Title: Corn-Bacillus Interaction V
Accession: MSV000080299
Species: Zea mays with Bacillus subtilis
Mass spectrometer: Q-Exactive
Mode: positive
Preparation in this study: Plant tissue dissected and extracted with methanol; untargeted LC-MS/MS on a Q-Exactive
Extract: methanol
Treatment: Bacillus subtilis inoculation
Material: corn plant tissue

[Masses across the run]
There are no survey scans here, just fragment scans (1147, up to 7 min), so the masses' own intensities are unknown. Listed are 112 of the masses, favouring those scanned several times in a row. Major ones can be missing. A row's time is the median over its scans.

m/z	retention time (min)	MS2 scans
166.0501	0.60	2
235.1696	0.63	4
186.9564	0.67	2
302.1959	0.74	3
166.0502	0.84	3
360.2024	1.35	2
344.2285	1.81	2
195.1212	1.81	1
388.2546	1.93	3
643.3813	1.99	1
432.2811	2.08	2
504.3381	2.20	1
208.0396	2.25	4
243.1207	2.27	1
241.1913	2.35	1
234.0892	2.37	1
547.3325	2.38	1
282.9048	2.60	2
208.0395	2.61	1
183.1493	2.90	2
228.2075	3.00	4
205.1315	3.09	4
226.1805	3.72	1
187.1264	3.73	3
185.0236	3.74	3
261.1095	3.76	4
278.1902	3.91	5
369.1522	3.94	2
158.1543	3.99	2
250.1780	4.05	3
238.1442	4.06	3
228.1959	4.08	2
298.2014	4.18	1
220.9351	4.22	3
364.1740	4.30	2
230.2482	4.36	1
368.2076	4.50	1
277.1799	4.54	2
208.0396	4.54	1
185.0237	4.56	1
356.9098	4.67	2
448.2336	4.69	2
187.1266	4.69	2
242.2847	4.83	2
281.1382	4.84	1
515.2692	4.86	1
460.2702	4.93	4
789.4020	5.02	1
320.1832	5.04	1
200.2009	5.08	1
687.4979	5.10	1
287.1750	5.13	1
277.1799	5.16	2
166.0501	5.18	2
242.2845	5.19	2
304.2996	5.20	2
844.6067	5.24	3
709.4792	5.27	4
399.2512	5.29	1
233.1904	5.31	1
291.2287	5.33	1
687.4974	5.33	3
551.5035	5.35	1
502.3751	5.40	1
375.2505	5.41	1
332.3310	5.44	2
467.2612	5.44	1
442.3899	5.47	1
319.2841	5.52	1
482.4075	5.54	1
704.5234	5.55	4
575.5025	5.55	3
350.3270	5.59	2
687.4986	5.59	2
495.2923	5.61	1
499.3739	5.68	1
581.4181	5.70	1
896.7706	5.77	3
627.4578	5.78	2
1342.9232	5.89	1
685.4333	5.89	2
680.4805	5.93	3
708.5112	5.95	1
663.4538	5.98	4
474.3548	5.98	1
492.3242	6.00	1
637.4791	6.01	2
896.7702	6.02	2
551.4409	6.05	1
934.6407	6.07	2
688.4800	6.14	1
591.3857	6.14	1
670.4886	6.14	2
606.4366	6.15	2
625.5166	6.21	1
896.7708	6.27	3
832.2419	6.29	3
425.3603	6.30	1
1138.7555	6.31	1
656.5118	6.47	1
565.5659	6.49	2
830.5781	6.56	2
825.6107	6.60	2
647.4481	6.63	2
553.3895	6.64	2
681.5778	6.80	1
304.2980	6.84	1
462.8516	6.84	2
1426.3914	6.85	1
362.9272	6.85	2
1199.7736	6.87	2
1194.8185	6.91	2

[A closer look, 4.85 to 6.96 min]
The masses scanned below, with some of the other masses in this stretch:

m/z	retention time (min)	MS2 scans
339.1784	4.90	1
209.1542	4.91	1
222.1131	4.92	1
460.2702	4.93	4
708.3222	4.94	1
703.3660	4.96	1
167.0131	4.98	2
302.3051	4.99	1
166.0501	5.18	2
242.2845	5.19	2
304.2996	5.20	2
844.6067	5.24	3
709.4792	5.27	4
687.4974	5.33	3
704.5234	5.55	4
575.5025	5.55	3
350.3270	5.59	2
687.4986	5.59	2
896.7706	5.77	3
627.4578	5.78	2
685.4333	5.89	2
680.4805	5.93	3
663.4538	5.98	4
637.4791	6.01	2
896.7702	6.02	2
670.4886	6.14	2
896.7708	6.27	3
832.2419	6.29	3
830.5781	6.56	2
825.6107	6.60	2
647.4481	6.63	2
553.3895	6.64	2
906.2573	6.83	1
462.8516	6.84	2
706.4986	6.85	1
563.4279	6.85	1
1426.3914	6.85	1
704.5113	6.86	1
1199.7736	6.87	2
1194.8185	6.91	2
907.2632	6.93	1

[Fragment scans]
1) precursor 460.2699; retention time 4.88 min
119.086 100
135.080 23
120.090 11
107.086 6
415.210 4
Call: Ion C26H38NO6+, likely [M+NH4]+ of C26H34O6; structure open. A better scan would help confirm this.
Peaks:
  m/z 107.086 C8H11+
  m/z 119.086 C9H11+
  m/z 135.080 C9H11O+

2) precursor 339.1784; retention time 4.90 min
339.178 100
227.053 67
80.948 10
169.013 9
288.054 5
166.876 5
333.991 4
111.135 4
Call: Tentative composition C16H28NaO6+. A better scan would help confirm this.
Peaks:
  m/z 227.053 C8H12NaO6+
  m/z 339.178 C16H28NaO6+ (precursor)

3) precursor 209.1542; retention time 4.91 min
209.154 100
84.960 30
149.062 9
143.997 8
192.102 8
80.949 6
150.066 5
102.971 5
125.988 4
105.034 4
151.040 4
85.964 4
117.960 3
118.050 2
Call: Unassigned.

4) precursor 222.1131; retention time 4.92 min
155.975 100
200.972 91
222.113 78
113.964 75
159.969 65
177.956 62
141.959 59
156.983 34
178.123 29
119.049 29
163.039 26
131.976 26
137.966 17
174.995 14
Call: Tentative composition C12H16NO3+. This spectrum alone may not be enough to confirm it. Much of the strong signal is not assigned to this ion.

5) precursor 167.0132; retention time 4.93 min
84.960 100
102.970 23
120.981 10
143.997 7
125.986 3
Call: Likely inorganic or metal-containing ion.

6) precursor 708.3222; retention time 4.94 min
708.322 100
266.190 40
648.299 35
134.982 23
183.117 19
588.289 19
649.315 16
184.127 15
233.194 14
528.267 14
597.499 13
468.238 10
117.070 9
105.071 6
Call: Mass differences fit C2H4O2 to 648.299.

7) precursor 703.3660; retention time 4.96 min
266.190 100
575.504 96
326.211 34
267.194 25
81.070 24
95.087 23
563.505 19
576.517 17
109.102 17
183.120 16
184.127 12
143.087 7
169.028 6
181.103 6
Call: Unassigned.

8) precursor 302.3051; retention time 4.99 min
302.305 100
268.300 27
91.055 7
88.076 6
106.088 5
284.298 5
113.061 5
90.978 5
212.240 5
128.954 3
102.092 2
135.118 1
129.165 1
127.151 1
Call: The ion is C18H40NO2+. A better scan would help confirm this.

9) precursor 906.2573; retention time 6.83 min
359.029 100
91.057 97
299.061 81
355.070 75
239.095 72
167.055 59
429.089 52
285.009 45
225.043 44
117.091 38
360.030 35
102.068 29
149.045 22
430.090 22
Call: Likely siloxane background ion.

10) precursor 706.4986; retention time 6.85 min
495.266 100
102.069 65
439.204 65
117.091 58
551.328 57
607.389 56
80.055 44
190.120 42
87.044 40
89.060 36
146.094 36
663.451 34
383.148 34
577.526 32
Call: No annotation.

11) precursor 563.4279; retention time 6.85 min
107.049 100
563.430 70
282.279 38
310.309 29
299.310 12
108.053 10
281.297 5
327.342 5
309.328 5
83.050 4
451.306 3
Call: Ion C32H60NaO6+, likely [M+Na]+ of C32H60O6; structure open. This ion alone may not settle the call.
Peaks:
  m/z 83.050 C5H7O+
  m/z 107.049 C7H7O+
  m/z 563.430 C32H60NaO6+ (precursor)

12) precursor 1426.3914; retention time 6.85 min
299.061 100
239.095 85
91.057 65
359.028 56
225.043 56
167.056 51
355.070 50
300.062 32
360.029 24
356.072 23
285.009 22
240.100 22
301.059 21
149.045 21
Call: Likely siloxane background ion.

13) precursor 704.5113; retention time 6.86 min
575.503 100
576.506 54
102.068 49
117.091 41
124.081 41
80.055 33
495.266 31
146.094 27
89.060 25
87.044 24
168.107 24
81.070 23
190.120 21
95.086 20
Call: Not annotated.

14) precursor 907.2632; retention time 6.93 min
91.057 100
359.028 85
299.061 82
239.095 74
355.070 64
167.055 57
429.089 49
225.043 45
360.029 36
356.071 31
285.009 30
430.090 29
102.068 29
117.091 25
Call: Likely siloxane background ion.

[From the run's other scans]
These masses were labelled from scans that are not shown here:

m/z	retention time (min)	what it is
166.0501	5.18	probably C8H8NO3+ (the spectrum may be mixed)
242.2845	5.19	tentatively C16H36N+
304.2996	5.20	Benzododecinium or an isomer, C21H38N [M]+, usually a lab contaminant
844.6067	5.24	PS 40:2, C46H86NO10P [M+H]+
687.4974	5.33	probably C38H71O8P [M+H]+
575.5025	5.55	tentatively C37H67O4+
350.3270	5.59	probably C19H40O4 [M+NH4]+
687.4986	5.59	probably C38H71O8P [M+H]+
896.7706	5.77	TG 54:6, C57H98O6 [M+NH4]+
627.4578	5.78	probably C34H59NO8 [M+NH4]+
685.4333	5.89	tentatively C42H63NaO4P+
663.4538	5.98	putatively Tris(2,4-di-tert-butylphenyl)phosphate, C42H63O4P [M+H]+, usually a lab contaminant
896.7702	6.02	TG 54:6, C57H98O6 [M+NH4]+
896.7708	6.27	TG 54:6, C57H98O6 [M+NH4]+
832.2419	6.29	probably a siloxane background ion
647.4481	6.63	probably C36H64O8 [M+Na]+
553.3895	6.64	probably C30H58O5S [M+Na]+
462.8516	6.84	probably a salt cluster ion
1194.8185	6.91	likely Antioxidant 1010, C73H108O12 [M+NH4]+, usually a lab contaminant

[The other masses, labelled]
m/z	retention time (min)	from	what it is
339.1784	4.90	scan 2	tentatively C16H28NaO6+
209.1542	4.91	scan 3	not assigned
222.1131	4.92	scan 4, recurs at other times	tentatively C12H16NO3+ (the spectrum may be mixed) (perhaps background, or a peak's tail)
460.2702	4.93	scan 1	probably C26H34O6 [M+NH4]+
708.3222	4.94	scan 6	not assigned
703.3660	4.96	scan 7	not assigned
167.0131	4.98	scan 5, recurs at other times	probably an inorganic or metal-containing ion (perhaps background, or a peak's tail)
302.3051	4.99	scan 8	probably C18H40NO2+
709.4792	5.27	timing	probably [M+Na]+ of the molecule that gives 687.4974 (C38H71O8P)
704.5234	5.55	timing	probably [M+NH4]+ of the molecule that gives 687.4986 (C38H71O8P)
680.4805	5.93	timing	probably [M+NH4]+ of the molecule that gives 663.4538 (putatively Tris(2,4-di-tert-butylphenyl)phosphate), usually a lab contaminant
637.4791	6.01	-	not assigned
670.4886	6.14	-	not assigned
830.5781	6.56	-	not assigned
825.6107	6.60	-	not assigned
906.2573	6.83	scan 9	probably a siloxane background ion
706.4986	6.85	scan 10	not assigned
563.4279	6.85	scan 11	probably C32H60O6 [M+Na]+
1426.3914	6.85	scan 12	probably a siloxane background ion
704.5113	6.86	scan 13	not assigned
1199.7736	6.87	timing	probably [M+Na]+ of the molecule that gives 1194.8185 (likely Antioxidant 1010), usually a lab contaminant
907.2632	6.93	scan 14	probably a siloxane background ion

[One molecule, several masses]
- At 5.33 min, 2 masses probably come from one molecule, C38H71O8P: 687.4974 [M+H]+ and 709.4792 [M+Na]+.
- At 5.59 min, 2 masses probably come from one molecule, C38H71O8P: 687.4986 [M+H]+ and 704.5234 [M+NH4]+.
- At 5.98 min, 2 masses probably come from one molecule, putatively Tris(2,4-di-tert-butylphenyl)phosphate (C42H63O4P), usually a lab contaminant: 663.4538 [M+H]+ and 680.4805 [M+NH4]+.
- At 6.91 min, 2 masses probably come from one molecule, likely Antioxidant 1010 (C73H108O12), usually a lab contaminant: 1194.8185 [M+NH4]+ and 1199.7736 [M+Na]+.